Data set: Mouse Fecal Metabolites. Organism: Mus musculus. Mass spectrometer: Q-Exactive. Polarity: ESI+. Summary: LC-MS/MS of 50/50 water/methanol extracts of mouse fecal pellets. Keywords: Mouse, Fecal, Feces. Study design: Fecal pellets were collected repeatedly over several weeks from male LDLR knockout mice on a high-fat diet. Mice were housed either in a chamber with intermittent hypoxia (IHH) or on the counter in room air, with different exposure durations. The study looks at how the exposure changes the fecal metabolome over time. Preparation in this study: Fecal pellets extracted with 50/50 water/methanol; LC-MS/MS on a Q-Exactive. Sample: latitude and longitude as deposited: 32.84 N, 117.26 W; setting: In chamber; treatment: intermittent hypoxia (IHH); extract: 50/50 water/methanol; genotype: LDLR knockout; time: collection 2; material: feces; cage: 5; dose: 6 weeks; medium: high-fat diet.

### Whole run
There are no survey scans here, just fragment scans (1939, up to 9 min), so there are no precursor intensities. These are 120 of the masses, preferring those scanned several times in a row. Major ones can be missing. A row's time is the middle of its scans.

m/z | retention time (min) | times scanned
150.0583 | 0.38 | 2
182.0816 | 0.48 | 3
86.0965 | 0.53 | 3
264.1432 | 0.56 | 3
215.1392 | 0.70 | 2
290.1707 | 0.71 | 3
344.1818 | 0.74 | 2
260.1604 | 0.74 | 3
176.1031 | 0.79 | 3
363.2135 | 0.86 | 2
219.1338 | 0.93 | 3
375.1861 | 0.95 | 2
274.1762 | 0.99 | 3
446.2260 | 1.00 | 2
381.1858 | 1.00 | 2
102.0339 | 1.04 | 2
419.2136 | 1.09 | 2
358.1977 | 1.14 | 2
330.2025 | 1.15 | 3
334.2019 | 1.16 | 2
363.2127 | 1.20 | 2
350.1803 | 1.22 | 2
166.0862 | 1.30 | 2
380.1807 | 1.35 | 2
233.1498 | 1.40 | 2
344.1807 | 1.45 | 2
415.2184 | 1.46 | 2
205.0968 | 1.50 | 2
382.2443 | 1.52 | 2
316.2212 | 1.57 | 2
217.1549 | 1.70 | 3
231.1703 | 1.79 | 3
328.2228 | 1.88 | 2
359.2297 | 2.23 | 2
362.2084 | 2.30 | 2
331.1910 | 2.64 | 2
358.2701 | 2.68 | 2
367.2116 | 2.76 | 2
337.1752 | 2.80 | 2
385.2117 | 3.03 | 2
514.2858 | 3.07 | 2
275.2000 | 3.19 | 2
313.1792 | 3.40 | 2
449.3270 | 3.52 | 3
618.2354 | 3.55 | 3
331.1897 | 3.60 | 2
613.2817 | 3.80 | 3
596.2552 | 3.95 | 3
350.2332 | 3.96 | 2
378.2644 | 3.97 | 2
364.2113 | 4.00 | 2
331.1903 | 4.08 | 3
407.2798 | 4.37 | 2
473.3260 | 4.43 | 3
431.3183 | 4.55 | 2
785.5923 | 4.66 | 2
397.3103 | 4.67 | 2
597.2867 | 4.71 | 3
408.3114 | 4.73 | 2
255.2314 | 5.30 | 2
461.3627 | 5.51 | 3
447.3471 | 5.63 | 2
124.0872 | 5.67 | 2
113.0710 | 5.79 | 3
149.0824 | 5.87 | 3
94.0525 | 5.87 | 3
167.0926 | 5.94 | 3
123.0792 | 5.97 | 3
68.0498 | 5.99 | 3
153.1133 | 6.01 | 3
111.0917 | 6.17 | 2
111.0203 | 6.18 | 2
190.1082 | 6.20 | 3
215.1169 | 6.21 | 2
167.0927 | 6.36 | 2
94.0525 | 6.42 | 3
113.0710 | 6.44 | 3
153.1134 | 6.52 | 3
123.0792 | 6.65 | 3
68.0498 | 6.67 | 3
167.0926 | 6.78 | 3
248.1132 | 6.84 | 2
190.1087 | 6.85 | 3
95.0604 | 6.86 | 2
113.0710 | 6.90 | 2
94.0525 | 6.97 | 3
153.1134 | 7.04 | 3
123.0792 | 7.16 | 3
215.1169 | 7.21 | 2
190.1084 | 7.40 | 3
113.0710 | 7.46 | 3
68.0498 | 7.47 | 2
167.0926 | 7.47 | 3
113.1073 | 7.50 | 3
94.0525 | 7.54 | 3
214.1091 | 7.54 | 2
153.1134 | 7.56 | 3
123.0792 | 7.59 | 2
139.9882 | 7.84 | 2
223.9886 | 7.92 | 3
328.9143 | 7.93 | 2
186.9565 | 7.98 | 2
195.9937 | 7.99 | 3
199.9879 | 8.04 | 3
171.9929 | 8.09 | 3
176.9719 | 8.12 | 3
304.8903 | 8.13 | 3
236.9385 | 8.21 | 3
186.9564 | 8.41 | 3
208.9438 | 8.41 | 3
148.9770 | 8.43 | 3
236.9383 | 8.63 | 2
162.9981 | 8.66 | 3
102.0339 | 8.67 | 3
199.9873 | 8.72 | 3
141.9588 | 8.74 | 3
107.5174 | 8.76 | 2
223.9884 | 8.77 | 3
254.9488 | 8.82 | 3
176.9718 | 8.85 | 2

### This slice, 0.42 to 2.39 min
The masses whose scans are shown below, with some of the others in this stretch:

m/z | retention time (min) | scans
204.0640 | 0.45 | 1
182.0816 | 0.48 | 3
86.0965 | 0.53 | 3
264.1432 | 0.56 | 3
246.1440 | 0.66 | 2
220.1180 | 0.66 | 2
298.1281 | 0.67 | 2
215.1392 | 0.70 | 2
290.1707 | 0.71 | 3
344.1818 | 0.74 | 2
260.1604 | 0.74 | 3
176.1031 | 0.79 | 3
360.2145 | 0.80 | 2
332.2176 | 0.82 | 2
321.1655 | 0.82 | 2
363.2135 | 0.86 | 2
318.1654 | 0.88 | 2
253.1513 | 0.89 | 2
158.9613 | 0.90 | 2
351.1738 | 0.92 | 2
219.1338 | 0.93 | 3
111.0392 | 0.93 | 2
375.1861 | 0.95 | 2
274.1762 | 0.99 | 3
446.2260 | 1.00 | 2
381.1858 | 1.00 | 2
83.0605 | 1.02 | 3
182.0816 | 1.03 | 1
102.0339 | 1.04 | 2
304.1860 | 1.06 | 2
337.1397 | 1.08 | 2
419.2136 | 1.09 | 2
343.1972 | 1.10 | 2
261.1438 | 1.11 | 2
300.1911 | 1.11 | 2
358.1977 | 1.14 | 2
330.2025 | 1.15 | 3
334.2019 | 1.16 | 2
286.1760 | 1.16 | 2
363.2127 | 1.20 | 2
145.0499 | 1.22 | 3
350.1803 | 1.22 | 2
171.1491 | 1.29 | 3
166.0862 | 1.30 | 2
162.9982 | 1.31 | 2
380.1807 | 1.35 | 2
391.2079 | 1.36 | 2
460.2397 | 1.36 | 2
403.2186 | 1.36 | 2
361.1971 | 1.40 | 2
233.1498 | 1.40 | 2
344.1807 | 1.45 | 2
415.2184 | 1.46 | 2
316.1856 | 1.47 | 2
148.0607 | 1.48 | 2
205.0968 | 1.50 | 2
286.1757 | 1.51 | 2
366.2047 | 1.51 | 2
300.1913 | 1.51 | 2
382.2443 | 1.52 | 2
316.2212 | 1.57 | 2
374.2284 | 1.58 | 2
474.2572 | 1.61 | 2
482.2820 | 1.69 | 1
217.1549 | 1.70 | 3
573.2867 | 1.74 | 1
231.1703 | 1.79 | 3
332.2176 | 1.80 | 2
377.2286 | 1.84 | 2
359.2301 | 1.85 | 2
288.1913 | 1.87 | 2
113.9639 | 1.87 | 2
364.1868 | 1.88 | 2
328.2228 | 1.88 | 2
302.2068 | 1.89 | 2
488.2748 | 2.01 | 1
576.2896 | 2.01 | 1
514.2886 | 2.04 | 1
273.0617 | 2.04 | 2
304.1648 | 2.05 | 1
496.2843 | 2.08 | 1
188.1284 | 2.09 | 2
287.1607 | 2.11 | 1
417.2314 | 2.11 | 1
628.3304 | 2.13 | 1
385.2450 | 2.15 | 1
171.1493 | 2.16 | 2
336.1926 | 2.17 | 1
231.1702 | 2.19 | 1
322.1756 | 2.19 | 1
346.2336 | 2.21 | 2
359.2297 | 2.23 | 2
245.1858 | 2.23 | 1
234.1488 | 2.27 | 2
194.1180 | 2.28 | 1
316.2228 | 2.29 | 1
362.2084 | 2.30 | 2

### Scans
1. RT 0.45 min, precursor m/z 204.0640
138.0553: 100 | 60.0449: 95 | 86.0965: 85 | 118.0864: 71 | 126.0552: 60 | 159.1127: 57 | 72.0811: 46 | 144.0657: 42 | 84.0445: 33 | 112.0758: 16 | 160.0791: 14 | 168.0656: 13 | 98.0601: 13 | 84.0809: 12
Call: Small ions: 84.0809 C5H10N+, 84.0445 C4H6NO+, 60.0449 C2H6NO+. No confident formula. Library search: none.

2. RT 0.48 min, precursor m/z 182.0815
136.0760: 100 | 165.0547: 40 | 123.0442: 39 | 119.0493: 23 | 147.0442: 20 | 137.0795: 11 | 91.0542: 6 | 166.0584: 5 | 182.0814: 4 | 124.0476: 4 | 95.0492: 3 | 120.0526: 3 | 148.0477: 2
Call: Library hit: Tyrosine; C9H11NO3; [M+H]+; NC(Cc1ccc(O)cc1)C(=O)O. Stereochemistry is not determined.
Assigned peaks: 182.0814 C9H12NO3+ precursor | 165.0547 C9H9O3+ loss of NH3 | 147.0442 C9H7O2+ loss of H2O + NH3 | 136.0760 C8H10NO+ loss of CH2O2 | 123.0442 C7H7O2+ loss of C2H5NO | 119.0493 C8H7O+ loss of CH5NO2 | 95.0492 C6H7O+ loss of C3H5NO2 | 91.0542 C7H7+ loss of C2H5NO3

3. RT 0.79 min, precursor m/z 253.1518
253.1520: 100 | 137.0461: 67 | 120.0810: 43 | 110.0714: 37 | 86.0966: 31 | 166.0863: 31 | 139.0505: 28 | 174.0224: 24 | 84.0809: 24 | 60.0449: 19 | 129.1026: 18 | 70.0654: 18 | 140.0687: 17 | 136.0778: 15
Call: C11H22N2NaO3+; most likely C11H22N2O3 as [M+Na]+. No structure assigned. (p = 0.79). Class: Carboxylic acids and derivatives. This ion alone may not settle the call.
Assigned peaks: 253.1520 C11H22N2NaO3+ precursor | 166.0863 C9H12NO2+ | 140.0687 C5H11NNaO2+ loss of C6H11NO | 129.1026 C6H13N2O+ loss of C5H9NaO2 | 120.0810 C8H10N+ | 86.0966 C5H12N+ loss of C6H10NNaO3 | 84.0809 C5H10N+ loss of C6H12NNaO3 | 70.0654 C4H8N+ loss of C7H14NNaO3 | 60.0449 C2H6NO+ loss of C9H16NNaO2

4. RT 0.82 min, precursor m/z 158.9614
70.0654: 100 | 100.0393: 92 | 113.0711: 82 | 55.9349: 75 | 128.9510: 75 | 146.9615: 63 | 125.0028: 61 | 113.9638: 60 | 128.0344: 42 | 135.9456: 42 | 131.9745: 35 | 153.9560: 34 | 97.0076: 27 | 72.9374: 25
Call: Reads as salt cluster ion. (p = 0.96)

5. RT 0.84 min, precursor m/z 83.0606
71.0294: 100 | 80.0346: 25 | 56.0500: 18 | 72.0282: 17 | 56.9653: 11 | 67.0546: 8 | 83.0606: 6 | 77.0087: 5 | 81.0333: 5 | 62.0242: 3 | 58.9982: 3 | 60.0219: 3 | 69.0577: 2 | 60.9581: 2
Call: The ion is C4H7N2+. Possibly formed in the source. Much of the strong signal is not assigned to this ion.

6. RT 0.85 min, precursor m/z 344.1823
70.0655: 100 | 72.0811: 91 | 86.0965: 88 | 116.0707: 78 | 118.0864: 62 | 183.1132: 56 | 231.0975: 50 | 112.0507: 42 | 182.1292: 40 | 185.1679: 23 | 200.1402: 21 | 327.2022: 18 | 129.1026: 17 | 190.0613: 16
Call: Tentatively Leu-Asp-Pro, CC(C)CC(N)C(=O)NC(CC(=O)O)C(=O)N1CCCC1C(=O)O or a related isomer (C15H25N3O6, [M+H]+). (p = 0.52).
Chance of each structure for C15H25N3O6 [M+H]+: Leu-Asp-Pro, CC(C)CC(N)C(=O)NC(CC(=O)O)C(=O)N1CCCC1C(=O)O 18% | Ile-Asp-Pro, CCC(C)C(N)C(=O)NC(CC(=O)O)C(=O)N1CCCC1C(=O)O 8% | other 74%
Assigned peaks: 231.0975 C9H15N2O5+ loss of C6H11NO | 200.1402 C9H18N3O2+ loss of C6H8O4 | 183.1132 C9H15N2O2+ loss of C6H11NO4 | 182.1292 C9H16N3O+ loss of C6H10O5 | 129.1026 C6H13N2O+ | 118.0864 C5H12NO2+ | 116.0707 C5H10NO2+ | 112.0507 C4H6N3O+ | 86.0965 C5H12N+ | 72.0811 C4H10N+ | 70.0655 C4H8N+

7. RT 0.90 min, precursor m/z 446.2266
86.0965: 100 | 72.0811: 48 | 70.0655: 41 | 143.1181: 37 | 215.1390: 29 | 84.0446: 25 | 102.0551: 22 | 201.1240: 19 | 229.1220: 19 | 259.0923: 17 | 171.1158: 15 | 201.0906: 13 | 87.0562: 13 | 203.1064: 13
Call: C18H32N5O8+; most likely C18H31N5O8 as [M+H]+. No structure assigned. A better scan would help confirm this. (p = 0.79).
Chance of each structure for C18H31N5O8 [M+H]+: CC(C)C(NC(=O)C(NC(=O)C(CC(N)=O)NC(=O)C(N)CC(=O)O)C(C)C)C(=O)O (in silico) 13% | other 87%
Assigned peaks: 259.0923 C10H15N2O6+ loss of C8H17N3O2 | 229.1220 C15H17O2+ | 215.1390 C10H19N2O3+ | 203.1064 C13H15O2+ | 201.1240 C9H17N2O3+ | 201.0906 C13H13O2+ | 171.1158 C13H15+ | 143.1181 C7H15N2O+ | 102.0551 C4H8NO2+ | 87.0562 C3H7N2O+ | 86.0965 C5H12N+ | 84.0446 C4H6NO+ | 72.0811 C4H10N+ | 70.0655 C4H8N+

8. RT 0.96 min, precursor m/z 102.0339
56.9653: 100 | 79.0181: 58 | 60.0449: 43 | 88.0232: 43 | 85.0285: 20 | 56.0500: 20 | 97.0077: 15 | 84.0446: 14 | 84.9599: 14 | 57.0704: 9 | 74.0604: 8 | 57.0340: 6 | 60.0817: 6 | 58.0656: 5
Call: No confident formula. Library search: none.

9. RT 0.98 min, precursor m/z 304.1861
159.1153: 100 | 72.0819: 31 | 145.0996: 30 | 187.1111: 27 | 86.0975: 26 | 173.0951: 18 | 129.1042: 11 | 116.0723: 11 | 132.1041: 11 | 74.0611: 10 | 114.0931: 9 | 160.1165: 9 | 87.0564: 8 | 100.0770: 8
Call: The ion is C13H26N3O5+. A better scan would help confirm this.

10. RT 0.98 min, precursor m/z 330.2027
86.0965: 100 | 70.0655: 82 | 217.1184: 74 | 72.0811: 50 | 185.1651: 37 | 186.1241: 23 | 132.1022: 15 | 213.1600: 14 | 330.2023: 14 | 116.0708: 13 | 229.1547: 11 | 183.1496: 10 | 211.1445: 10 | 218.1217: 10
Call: C15H28N3O5+; most likely C15H27N3O5 as [M+H]+. No structure assigned. (p = 0.84).
Assigned peaks: 330.2023 C15H28N3O5+ precursor | 229.1547 C11H21N2O3+ loss of C4H7NO2 | 217.1184 C9H17N2O4+ loss of C6H11NO | 213.1600 C11H21N2O2+ loss of C4H7NO3 | 211.1445 C11H19N2O2+ loss of C4H9NO3 | 186.1241 C8H16N3O2+ loss of C7H12O3 | 185.1651 C10H21N2O+ loss of C5H7NO4 | 183.1496 C10H19N2O+ loss of C5H9NO4 | 132.1022 C6H14NO2+ loss of C9H14N2O3 | 116.0708 C5H10NO2+ | 86.0965 C5H12N+ | 72.0811 C4H10N+ | 70.0655 C4H8N+

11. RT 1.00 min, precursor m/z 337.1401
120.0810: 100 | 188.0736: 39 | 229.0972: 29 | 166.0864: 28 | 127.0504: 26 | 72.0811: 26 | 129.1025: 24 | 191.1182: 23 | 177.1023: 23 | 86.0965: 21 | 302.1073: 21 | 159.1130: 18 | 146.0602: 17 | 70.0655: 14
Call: C16H21N2O6+; most likely C16H20N2O6 as [M+H]+. No structure assigned. (p = 0.77).
Assigned peaks: 229.0972 C13H13N2O2+ loss of C3H8O4 | 191.1182 C11H15N2O+ loss of C5H6O5 | 177.1023 C10H13N2O+ loss of C6H8O5 | 166.0864 C9H12NO2+ loss of C7H9NO4 | 159.1130 C7H15N2O2+ loss of C9H6O4 | 146.0602 C9H8NO+ loss of C7H13NO5 | 129.1025 C6H13N2O+ | 127.0504 C5H7N2O2+ | 120.0810 C8H10N+ | 86.0965 C5H12N+ | 72.0811 C4H10N+ | 70.0655 C4H8N+

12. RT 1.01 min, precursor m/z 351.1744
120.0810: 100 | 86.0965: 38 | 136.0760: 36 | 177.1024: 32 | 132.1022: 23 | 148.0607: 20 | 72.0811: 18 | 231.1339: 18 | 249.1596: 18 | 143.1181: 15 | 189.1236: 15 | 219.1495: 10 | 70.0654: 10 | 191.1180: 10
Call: C14H27N2O8+; most likely C14H26N2O8 as [M+H]+. No structure assigned. (p = 0.86). Class: Carboxylic acids and derivatives. A better scan would help confirm this.
Assigned peaks: 231.1339 C10H19N2O4+ loss of C4H8O4 | 219.1495 C13H19N2O+ | 191.1180 C11H15N2O+ | 189.1236 C8H17N2O3+ loss of C6H10O5 | 177.1024 C10H13N2O+ | 148.0607 C5H10NO4+ | 143.1181 C7H15N2O+ | 136.0760 C8H10NO+ | 132.1022 C6H14NO2+ | 120.0810 C8H10N+ | 86.0965 C5H12N+ | 72.0811 C4H10N+ | 70.0654 C4H8N+

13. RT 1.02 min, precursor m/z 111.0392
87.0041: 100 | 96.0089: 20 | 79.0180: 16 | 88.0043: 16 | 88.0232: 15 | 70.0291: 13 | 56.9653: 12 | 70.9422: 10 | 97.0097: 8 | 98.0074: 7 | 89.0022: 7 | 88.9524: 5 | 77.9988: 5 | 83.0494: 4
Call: No confident formula. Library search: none.

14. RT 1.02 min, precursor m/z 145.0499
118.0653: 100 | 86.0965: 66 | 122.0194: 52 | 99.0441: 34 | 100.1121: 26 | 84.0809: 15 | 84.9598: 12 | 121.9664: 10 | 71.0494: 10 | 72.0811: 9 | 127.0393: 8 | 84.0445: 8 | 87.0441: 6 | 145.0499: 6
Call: Mass differences fit CH2O2 to 99.0441. Small ions: 87.0441 C4H7O2+, 84.0445 C4H6NO+. No confident formula. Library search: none.

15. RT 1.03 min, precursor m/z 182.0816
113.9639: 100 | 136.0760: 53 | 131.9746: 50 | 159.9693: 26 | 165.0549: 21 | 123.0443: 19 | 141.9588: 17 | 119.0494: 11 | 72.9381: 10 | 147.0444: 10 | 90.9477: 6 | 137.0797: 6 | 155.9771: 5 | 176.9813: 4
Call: The ion is C9H12NO3+. Much of the strong signal is not assigned to this ion.

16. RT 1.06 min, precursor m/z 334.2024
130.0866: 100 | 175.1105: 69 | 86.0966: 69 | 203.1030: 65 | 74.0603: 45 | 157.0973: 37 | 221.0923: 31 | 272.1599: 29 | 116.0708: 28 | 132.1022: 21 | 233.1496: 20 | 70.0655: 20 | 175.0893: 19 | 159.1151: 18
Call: Small ions: 116.0708 C5H10NO2+, 86.0966 C5H12N+, 74.0603 C3H8NO+, 70.0655 C4H8N+. No confident formula. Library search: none.

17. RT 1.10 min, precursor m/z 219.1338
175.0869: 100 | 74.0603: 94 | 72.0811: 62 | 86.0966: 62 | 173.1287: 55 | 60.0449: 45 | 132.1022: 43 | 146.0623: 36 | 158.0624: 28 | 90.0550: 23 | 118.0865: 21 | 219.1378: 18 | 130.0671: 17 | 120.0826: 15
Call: The ion is C9H19N2O4+. (p = 1.00). Class: Carboxylic acids and derivatives. Possibly formed in the source.
Assigned peaks: 173.1287 C8H17N2O2+ loss of CH2O2 | 132.1022 C6H14NO2+ loss of C3H5NO2 | 118.0865 C5H12NO2+ loss of C4H7NO2 | 90.0550 C3H8NO2+ loss of C6H11NO2 | 86.0966 C5H12N+ loss of C4H7NO4 | 74.0603 C3H8NO+ loss of C6H11NO3 | 72.0811 C4H10N+ loss of C5H9NO4 | 60.0449 C2H6NO+ loss of C7H13NO3

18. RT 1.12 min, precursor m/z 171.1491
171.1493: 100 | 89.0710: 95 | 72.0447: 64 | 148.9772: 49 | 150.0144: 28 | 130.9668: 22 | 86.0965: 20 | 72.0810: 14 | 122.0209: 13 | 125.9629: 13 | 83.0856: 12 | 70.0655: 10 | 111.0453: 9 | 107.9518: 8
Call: [M+H]+ of C9H18N2O; best candidate, uncertain: 3-Cyclohexyl-1,1-dimethylurea, CN(C)C(=O)NC1CCCCC1. (p = 0.60).
Chance of each structure for C9H18N2O [M+H]+: 3-Cyclohexyl-1,1-dimethylurea, CN(C)C(=O)NC1CCCCC1 60% | other 40%
Assigned peaks: 171.1493 C9H19N2O+ precursor | 89.0710 C3H9N2O+ loss of C6H10 | 86.0965 C5H12N+ loss of C4H7NO | 83.0856 C6H11+ loss of C3H8N2O | 72.0810 C4H10N+ loss of C5H9NO | 72.0447 C3H6NO+ loss of C6H13N | 70.0655 C4H8N+ loss of C5H11NO

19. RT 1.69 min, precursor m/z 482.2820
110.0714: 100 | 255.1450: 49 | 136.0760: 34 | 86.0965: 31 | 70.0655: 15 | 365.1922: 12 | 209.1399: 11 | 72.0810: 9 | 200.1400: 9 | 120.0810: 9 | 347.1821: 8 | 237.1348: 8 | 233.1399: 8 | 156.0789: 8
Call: Small ions: 120.0810 C8H10N+, 86.0965 C5H12N+, 72.0810 C4H10N+, 70.0655 C4H8N+. Tentative formulas, best first: C24H40N3O7+, score 0.08. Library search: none.

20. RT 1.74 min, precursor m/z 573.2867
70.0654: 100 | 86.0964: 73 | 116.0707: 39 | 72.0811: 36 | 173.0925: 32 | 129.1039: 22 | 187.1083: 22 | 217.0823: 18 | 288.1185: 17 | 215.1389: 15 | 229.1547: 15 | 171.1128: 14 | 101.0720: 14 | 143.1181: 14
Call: Small ions: 116.0707 C5H10NO2+, 101.0720 C4H9N2O+, 86.0964 C5H12N+, 72.0811 C4H10N+, 70.0654 C4H8N+. No confident formula. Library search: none.

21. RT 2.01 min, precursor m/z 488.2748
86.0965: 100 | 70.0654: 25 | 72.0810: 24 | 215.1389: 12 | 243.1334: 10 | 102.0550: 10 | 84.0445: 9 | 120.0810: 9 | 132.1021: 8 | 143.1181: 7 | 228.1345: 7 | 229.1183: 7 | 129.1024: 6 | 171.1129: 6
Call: C21H38N5O8+; most likely C21H37N5O8 as [M+H]+. No structure assigned. (p = 0.96).
Assigned peaks: 243.1334 C11H19N2O4+ | 229.1183 C10H17N2O4+ | 228.1345 C10H18N3O3+ | 215.1389 C10H19N2O3+ | 171.1129 C8H15N2O2+ | 143.1181 C7H15N2O+ | 132.1021 C6H14NO2+ | 129.1024 C6H13N2O+ | 120.0810 C8H10N+ | 102.0550 C4H8NO2+ | 86.0965 C5H12N+ | 84.0445 C4H6NO+ | 72.0810 C4H10N+ | 70.0654 C4H8N+

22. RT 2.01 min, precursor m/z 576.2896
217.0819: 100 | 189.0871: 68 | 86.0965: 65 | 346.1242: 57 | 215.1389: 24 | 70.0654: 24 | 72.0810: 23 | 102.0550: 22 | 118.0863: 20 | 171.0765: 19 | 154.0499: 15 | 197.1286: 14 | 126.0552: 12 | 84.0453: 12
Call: C24H42N5O11+; most likely C24H41N5O11 as [M+H]+. No structure assigned. (p = 0.98). Class: Carboxylic acids and derivatives.
Assigned peaks: 346.1242 C13H20N3O8+ | 217.0819 C8H13N2O5+ | 215.1389 C10H19N2O3+ | 197.1286 C10H17N2O2+ | 189.0871 C7H13N2O4+ | 171.0765 C7H11N2O3+ | 154.0499 C7H8NO3+ | 126.0552 C6H8NO2+ | 118.0863 C5H12NO2+ | 102.0550 C4H8NO2+ | 86.0965 C5H12N+ | 84.0453 C4H6NO+ | 72.0810 C4H10N+ | 70.0654 C4H8N+

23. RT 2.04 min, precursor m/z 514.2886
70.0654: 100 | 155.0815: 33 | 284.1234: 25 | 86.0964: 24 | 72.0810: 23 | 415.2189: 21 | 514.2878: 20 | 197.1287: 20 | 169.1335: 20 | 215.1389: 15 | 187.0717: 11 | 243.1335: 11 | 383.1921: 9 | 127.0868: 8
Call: C23H40N5O8+; most likely C23H39N5O8 as [M+H]+. No structure assigned. (p = 0.97).
Chance of each structure for C23H39N5O8 [M+H]+: CC(C)CC(NC(=O)C(CCC(=O)O)NC(=O)CNC(=O)C1CCCN1C(=O)C(N)C(C)C)C(=O)O (in silico) 9% | CCC(C)C(NC(=O)C(CCC(=O)O)NC(=O)CNC(=O)C1CCCN1C(=O)C(N)C(C)C)C(=O)O (in silico) 4% | other 87%
Assigned peaks: 514.2878 C23H40N5O8+ precursor | 415.2189 C18H31N4O7+ loss of C5H9NO | 383.1921 C17H27N4O6+ loss of C6H13NO2 | 284.1234 C12H18N3O5+ | 243.1335 C11H19N2O4+ | 215.1389 C10H19N2O3+ | 197.1287 C10H17N2O2+ | 187.0717 C7H11N2O4+ | 169.1335 C9H17N2O+ | 155.0815 C7H11N2O2+ | 127.0868 C6H11N2O+ | 86.0964 C5H12N+ | 72.0810 C4H10N+ | 70.0654 C4H8N+

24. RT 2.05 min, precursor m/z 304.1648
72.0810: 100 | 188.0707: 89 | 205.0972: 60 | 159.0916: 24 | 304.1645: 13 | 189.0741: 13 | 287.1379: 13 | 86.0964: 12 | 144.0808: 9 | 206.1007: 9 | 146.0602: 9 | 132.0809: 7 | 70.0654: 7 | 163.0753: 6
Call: Val-trp, C16H21N3O3, [M+H]+, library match (level 2). SMILES C(N)(C(=O)NC(Cc1c[nH]c2ccccc12)C(=O)O)C(C)C Isomers are not excluded. Belongs to Organic acids and derivatives > Carboxylic acids and derivatives.
Assigned peaks: 304.1645 C16H22N3O3+ precursor | 287.1379 C16H19N2O3+ loss of NH3 | 205.0972 C11H13N2O2+ loss of C5H9NO | 188.0707 C11H10NO2+ loss of C5H12N2O | 163.0753 C10H11O2+ loss of C6H11N3O | 159.0916 C10H11N2+ tryptophan immonium | 146.0602 C9H8NO+ loss of C7H14N2O2 | 144.0808 C10H10N+ loss of C6H12N2O3 | 132.0809 C9H10N+ loss of C7H12N2O3 | 86.0964 C5H12N+ | 72.0810 C4H10N+ valine immonium | 70.0654 C4H8N+

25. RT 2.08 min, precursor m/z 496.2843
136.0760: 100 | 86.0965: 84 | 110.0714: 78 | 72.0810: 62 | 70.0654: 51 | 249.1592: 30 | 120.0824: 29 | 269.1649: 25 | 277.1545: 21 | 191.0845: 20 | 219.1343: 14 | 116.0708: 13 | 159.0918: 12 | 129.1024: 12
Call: Small ions: 116.0708 C5H10NO2+, 86.0965 C5H12N+, 72.0810 C4H10N+, 70.0654 C4H8N+. Tentative formulas, best first: C25H42N3O5S+, score 0.15. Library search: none.

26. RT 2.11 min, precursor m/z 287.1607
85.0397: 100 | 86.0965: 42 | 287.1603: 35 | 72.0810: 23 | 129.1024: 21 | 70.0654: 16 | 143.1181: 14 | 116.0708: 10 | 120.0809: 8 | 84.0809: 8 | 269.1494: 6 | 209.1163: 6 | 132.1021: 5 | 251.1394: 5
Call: The ion is C13H23N2O5+. (p = 0.99).
Assigned peaks: 287.1603 C13H23N2O5+ precursor | 269.1494 C13H21N2O4+ loss of H2O | 251.1394 C13H19N2O3+ loss of 2 H2O | 209.1163 C12H17O3+ loss of CH6N2O2 | 143.1181 C7H15N2O+ loss of C6H8O4 | 132.1021 C6H14NO2+ loss of C7H9NO3 | 129.1024 C6H13N2O+ loss of C7H10O4 | 120.0809 C8H10N+ loss of C5H13NO5 | 116.0708 C5H10NO2+ loss of C8H13NO3 | 86.0965 C5H12N+ | 85.0397 C3H5N2O+ | 84.0809 C5H10N+ | 72.0810 C4H10N+ | 70.0654 C4H8N+

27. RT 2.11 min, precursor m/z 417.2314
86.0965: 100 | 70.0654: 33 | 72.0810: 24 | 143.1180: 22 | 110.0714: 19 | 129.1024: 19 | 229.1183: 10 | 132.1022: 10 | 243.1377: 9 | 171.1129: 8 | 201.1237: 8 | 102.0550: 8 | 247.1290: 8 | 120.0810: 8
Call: C18H33N4O7+; most likely C18H32N4O7 as [M+H]+. No structure assigned. (p = 0.95). Class: Polypeptides.
Assigned peaks: 247.1290 C10H19N2O5+ loss of C8H14N2O2 | 243.1377 C16H19O2+ | 229.1183 C10H17N2O4+ loss of C8H16N2O3 | 201.1237 C9H17N2O3+ | 171.1129 C8H15N2O2+ | 143.1180 C7H15N2O+ | 132.1022 C6H14NO2+ | 129.1024 C6H13N2O+ | 120.0810 C8H10N+ | 110.0714 C5H8N3+ | 102.0550 C4H8NO2+ | 86.0965 C5H12N+ | 72.0810 C4H10N+ | 70.0654 C4H8N+

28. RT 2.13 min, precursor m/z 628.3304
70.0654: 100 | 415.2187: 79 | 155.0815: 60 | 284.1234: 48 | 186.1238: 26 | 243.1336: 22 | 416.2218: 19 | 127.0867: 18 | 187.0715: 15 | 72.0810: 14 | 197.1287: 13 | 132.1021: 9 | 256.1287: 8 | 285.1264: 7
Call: C27H46N7O10+; most likely C27H45N7O10 as [M+H]+. No structure assigned. (p = 0.93). Class: Carboxylic acids and derivatives.
Assigned peaks: 415.2187 C18H31N4O7+ | 284.1234 C12H18N3O5+ | 197.1287 C10H17N2O2+ | 186.1238 C8H16N3O2+ | 155.0815 C7H11N2O2+ | 132.1021 C6H14NO2+ | 127.0867 C6H11N2O+ | 72.0810 C4H10N+ | 70.0654 C4H8N+

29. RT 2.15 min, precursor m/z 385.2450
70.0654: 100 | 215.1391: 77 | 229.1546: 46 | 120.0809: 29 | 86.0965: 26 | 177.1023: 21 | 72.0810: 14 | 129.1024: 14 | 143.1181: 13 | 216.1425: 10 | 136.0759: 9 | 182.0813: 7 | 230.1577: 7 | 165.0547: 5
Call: C18H33N4O5+; most likely C18H32N4O5 as [M+H]+. No structure assigned. (p = 0.98). Class: Polypeptides.
Assigned peaks: 229.1546 C11H21N2O3+ loss of C7H12N2O2 | 215.1391 C10H19N2O3+ loss of C8H14N2O2 | 182.0813 C9H12NO3+ | 177.1023 C10H13N2O+ | 165.0547 C9H9O3+ | 143.1181 C7H15N2O+ | 136.0759 C8H10NO+ | 129.1024 C6H13N2O+ | 120.0809 C8H10N+ | 86.0965 C5H12N+ | 72.0810 C4H10N+ | 70.0654 C4H8N+

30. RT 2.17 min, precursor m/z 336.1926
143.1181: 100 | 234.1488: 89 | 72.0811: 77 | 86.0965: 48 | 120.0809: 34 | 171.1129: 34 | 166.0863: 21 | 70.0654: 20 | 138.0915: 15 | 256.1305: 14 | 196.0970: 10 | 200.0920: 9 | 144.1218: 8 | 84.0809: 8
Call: C17H26N3O4+; most likely C17H25N3O4 as [M+H]+. No structure assigned. (p = 1.00).
Chance of each structure for C17H25N3O4 [M+H]+: Ala-Val-Phe, CC(N)C(=O)NC(C(=O)NC(Cc1ccccc1)C(=O)O)C(C)C 10% | Gly-Leu-Phe, CC(C)CC(NC(=O)CN)C(=O)NC(Cc1ccccc1)C(=O)O 9% | Gly-Ile-Phe, CCC(C)C(NC(=O)CN)C(=O)NC(Cc1ccccc1)C(=O)O 5% | other 76%
Assigned peaks: 256.1305 C11H18N3O4+ loss of C6H8 | 234.1488 C14H20NO2+ loss of C3H6N2O2 | 200.0920 C9H14NO4+ loss of C8H12N2 | 196.0970 C10H14NO3+ loss of C7H12N2O | 171.1129 C8H15N2O2+ loss of C9H11NO2 | 166.0863 C9H12NO2+ loss of C8H14N2O2 | 143.1181 C7H15N2O+ loss of C10H11NO3 | 138.0915 C8H12NO+ loss of C9H14N2O3 | 120.0809 C8H10N+ | 86.0965 C5H12N+ | 84.0809 C5H10N+ | 72.0811 C4H10N+ | 70.0654 C4H8N+

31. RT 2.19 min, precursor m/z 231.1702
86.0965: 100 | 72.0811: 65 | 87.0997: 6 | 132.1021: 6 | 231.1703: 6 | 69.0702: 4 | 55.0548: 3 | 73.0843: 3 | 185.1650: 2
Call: The ion is C11H23N2O3+. (p = 1.00). Class: Carboxylic acids and derivatives.
Assigned peaks: 231.1703 C11H23N2O3+ precursor | 132.1021 C6H14NO2+ loss of C5H9NO | 86.0965 C5H12N+ loss of C6H11NO3 | 72.0811 C4H10N+ loss of C7H13NO3 | 69.0702 C5H9+ loss of C6H14N2O3

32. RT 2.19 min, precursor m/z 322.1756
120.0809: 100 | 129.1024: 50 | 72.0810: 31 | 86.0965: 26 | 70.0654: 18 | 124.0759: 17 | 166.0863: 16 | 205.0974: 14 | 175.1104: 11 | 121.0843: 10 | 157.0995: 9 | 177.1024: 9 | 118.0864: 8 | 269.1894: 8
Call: C16H24N3O4+; most likely C16H23N3O4 as [M+H]+. No structure assigned. (p = 0.96).
Assigned peaks: 205.0974 C11H13N2O2+ loss of C5H11NO2 | 177.1024 C10H13N2O+ loss of C6H11NO3 | 175.1104 C10H13N3+• | 166.0863 C9H12NO2+ loss of C7H12N2O2 | 129.1024 C6H13N2O+ loss of C10H11NO3 | 124.0759 C7H10NO+ loss of C9H14N2O3 | 120.0809 C8H10N+ | 118.0864 C5H12NO2+ | 86.0965 C5H12N+ | 72.0810 C4H10N+ | 70.0654 C4H8N+

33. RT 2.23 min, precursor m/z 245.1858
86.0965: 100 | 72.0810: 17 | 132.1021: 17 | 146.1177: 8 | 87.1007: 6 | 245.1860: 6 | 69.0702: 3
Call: C12H25N2O3+; most likely C12H24N2O3 as [M+H]+. No structure assigned. (p = 0.96). Class: Carboxylic acids and derivatives.
Assigned peaks: 245.1860 C12H25N2O3+ precursor | 146.1177 C7H16NO2+ loss of C5H9NO | 132.1021 C6H14NO2+ loss of C6H11NO | 86.0965 C5H12N+ loss of C7H13NO3 | 72.0810 C4H10N+ loss of C8H15NO3

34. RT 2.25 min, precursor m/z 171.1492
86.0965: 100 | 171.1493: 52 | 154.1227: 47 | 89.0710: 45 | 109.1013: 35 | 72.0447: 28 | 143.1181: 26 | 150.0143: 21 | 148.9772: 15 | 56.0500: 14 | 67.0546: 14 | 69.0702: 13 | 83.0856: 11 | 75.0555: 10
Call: C9H19N2O+; most likely C9H18N2O as [M+H]+. No structure assigned. (p = 0.83).
Assigned peaks: 171.1493 C9H19N2O+ precursor | 154.1227 C9H16NO+ loss of NH3 | 143.1181 C7H15N2O+ loss of C2H4 | 109.1013 C8H13+ loss of CH6N2O | 89.0710 C3H9N2O+ loss of C6H10 | 86.0965 C5H12N+ loss of C4H7NO | 83.0856 C6H11+ loss of C3H8N2O | 75.0555 C2H7N2O+ loss of C7H12 | 72.0447 C3H6NO+ loss of C6H13N | 69.0702 C5H9+ loss of C4H10N2O | 67.0546 C5H7+ loss of C4H12N2O | 56.0500 C3H6N+ loss of C6H13NO

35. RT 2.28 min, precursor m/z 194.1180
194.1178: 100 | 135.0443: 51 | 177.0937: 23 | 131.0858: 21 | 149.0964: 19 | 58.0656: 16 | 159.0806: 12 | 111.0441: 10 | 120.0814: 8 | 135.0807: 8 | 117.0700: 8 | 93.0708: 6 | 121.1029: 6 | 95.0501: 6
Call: The ion is C11H16NO2+. (p = 0.99).
Assigned peaks: 194.1178 C11H16NO2+ precursor | 159.0806 C11H11O+ loss of H2O + NH3 | 149.0964 C10H13O+ loss of CH3NO | 135.0807 C9H11O+ loss of C2H5NO | 135.0443 C8H7O2+ loss of C3H9N | 131.0858 C10H11+ loss of CH5NO2 | 120.0814 C8H10N+ loss of C3H6O2 | 117.0700 C9H9+ loss of C2H7NO2 | 111.0441 C6H7O2+ loss of C5H9N | 95.0501 C6H7O+ loss of C5H9NO | 93.0708 C7H9+ loss of C4H7NO2 | 58.0656 C3H8N+ loss of C8H8O2

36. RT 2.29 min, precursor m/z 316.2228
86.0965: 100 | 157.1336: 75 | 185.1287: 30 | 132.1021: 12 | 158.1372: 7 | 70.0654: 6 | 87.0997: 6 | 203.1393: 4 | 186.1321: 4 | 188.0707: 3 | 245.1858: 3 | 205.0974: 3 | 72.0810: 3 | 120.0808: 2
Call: C15H30N3O4+; most likely C15H29N3O4 as [M+H]+. No structure assigned. (p = 1.00).
Chance of each structure for C15H29N3O4 [M+H]+: Ala-Ile-Ile, CCC(C)C(NC(=O)C(NC(=O)C(C)N)C(C)CC)C(=O)O 8% | Ala-Ile-Leu, CCC(C)C(NC(=O)C(C)N)C(=O)NC(CC(C)C)C(=O)O 6% | Ala-Leu-Ile, CCC(C)C(NC(=O)C(CC(C)C)NC(=O)C(C)N)C(=O)O 5% | Ala-Leu-Leu, CC(C)CC(NC(=O)C(CC(C)C)NC(=O)C(C)N)C(=O)O 3% | other 78%
Assigned peaks: 185.1287 C9H17N2O2+ loss of C6H13NO2 | 157.1336 C8H17N2O+ loss of C7H13NO3 | 132.1021 C6H14NO2+ loss of C9H16N2O2 | 86.0965 C5H12N+ | 70.0654 C4H8N+

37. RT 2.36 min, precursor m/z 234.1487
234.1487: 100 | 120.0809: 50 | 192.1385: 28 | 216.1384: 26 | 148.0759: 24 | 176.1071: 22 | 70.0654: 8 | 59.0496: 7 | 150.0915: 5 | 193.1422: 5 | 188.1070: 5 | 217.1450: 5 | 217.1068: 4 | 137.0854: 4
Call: The ion is C14H20NO2+. (p = 0.99).
Assigned peaks: 234.1487 C14H20NO2+ precursor | 216.1384 C14H18NO+ loss of H2O | 192.1385 C12H18NO+ loss of C2H2O | 188.1070 C12H14NO+ loss of C2H6O | 176.1071 C11H14NO+ loss of C3H6O | 150.0915 C9H12NO+ loss of C5H8O | 148.0759 C9H10NO+ loss of C5H10O | 120.0809 C8H10N+ loss of C6H10O2 | 70.0654 C4H8N+ loss of C10H12O2 | 59.0496 C3H7O+ loss of C11H13NO

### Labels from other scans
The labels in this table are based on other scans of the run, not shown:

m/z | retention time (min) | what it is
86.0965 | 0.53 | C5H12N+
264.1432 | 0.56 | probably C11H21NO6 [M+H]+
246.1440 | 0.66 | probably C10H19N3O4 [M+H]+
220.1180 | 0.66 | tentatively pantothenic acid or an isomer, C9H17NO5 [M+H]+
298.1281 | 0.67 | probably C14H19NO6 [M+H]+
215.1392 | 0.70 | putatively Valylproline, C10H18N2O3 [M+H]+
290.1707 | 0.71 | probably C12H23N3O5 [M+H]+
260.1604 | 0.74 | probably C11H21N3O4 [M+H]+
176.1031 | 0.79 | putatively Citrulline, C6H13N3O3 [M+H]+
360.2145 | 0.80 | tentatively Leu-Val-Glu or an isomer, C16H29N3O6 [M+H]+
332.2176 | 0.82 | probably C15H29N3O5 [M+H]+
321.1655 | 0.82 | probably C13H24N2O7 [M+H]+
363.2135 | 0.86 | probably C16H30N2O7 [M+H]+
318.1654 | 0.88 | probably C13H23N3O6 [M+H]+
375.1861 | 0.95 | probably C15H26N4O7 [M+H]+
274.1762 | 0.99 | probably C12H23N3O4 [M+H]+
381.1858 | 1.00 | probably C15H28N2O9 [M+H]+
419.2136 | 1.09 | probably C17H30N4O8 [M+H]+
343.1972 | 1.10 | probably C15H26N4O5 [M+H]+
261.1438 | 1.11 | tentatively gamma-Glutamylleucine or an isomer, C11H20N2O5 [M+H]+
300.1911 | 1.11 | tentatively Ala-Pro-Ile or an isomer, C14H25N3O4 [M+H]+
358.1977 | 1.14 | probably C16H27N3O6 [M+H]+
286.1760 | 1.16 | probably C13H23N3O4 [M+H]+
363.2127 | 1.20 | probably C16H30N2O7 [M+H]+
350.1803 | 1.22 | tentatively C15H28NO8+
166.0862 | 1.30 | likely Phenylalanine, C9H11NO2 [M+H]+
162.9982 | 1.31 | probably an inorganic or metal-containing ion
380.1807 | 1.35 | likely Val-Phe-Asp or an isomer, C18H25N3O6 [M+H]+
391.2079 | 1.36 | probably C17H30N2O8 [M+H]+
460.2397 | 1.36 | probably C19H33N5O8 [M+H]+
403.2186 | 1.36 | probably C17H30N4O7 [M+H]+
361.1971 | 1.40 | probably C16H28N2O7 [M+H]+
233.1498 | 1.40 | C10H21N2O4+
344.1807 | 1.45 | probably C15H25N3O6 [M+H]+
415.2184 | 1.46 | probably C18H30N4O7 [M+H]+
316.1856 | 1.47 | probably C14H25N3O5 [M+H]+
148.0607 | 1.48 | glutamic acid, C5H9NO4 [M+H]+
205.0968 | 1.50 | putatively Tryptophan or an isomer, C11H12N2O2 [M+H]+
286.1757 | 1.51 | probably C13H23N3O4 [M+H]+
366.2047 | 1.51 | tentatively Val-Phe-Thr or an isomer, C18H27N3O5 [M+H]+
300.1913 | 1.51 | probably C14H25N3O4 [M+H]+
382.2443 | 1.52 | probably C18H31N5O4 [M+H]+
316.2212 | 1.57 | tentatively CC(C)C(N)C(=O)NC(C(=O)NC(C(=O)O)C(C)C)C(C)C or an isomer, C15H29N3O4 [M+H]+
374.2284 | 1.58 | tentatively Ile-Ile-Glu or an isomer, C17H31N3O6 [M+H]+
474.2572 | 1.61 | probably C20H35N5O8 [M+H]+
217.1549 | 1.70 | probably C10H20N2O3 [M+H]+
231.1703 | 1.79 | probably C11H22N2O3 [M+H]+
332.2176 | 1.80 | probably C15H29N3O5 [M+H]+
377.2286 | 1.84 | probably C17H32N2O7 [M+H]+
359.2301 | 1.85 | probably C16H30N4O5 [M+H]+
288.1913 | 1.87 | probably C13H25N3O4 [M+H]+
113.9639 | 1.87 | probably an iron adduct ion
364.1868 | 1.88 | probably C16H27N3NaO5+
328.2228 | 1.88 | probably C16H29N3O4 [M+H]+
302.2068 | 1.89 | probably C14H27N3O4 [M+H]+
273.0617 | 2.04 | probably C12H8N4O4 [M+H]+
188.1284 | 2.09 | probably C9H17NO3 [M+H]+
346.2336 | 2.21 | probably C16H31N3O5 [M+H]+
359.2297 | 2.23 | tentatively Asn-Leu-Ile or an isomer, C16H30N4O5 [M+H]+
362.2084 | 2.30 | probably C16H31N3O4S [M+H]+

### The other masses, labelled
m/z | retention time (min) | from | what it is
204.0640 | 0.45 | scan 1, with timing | probably [M+Na]+ of the molecule that gives 182.0816 (putatively Tyrosine)
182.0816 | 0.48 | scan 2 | putatively Tyrosine, C9H11NO3 [M+H]+
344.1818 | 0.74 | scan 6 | tentatively Leu-Asp-Pro or an isomer, C15H25N3O6 [M+H]+
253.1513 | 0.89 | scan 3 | probably C11H22N2O3 [M+Na]+
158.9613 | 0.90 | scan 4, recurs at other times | probably a salt cluster ion (perhaps background, or a peak's tail)
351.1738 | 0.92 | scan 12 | probably C14H26N2O8 [M+H]+
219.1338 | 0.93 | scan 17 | C9H19N2O4+
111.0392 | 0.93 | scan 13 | unknown
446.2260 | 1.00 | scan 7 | probably C18H31N5O8 [M+H]+
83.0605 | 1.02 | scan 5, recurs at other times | probably C4H7N2+ (the spectrum may be mixed) (perhaps background, or a peak's tail)
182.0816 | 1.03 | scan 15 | probably C9H12NO3+ (the spectrum may be mixed)
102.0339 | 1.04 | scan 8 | unknown
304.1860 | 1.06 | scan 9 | probably C13H26N3O5+
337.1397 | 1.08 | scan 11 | probably C16H20N2O6 [M+H]+
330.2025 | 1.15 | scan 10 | probably C15H27N3O5 [M+H]+
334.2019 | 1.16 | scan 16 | unknown
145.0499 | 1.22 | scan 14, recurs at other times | unknown (perhaps background, or a peak's tail)
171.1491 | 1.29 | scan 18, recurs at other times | tentatively 3-Cyclohexyl-1,1-dimethylurea, C9H18N2O [M+H]+ (perhaps background, or a peak's tail)
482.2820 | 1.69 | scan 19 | unknown
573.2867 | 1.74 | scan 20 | unknown
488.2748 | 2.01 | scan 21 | probably C21H37N5O8 [M+H]+
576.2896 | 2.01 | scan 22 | probably C24H41N5O11 [M+H]+
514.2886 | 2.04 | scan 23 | probably C23H39N5O8 [M+H]+
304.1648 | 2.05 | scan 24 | putatively Val-trp, C16H21N3O3 [M+H]+
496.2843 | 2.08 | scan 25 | unknown
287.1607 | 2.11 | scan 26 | C13H23N2O5+
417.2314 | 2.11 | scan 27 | probably C18H32N4O7 [M+H]+
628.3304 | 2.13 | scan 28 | probably C27H45N7O10 [M+H]+
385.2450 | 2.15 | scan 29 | probably C18H32N4O5 [M+H]+
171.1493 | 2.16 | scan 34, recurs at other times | probably C9H18N2O [M+H]+ (perhaps background, or a peak's tail)
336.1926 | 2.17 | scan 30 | probably C17H25N3O4 [M+H]+
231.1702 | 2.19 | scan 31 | C11H23N2O3+
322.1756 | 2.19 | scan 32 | probably C16H23N3O4 [M+H]+
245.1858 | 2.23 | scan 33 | probably C12H24N2O3 [M+H]+
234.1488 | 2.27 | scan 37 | C14H20NO2+
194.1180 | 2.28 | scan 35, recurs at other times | C11H16NO2+ (perhaps background, or a peak's tail)
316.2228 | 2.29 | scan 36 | probably C15H29N3O4 [M+H]+

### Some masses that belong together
- At 0.48 min, 2 masses probably come from one molecule, putatively Tyrosine (C9H11NO3): 182.0816 [M+H]+ and 204.0640 [M+Na]+.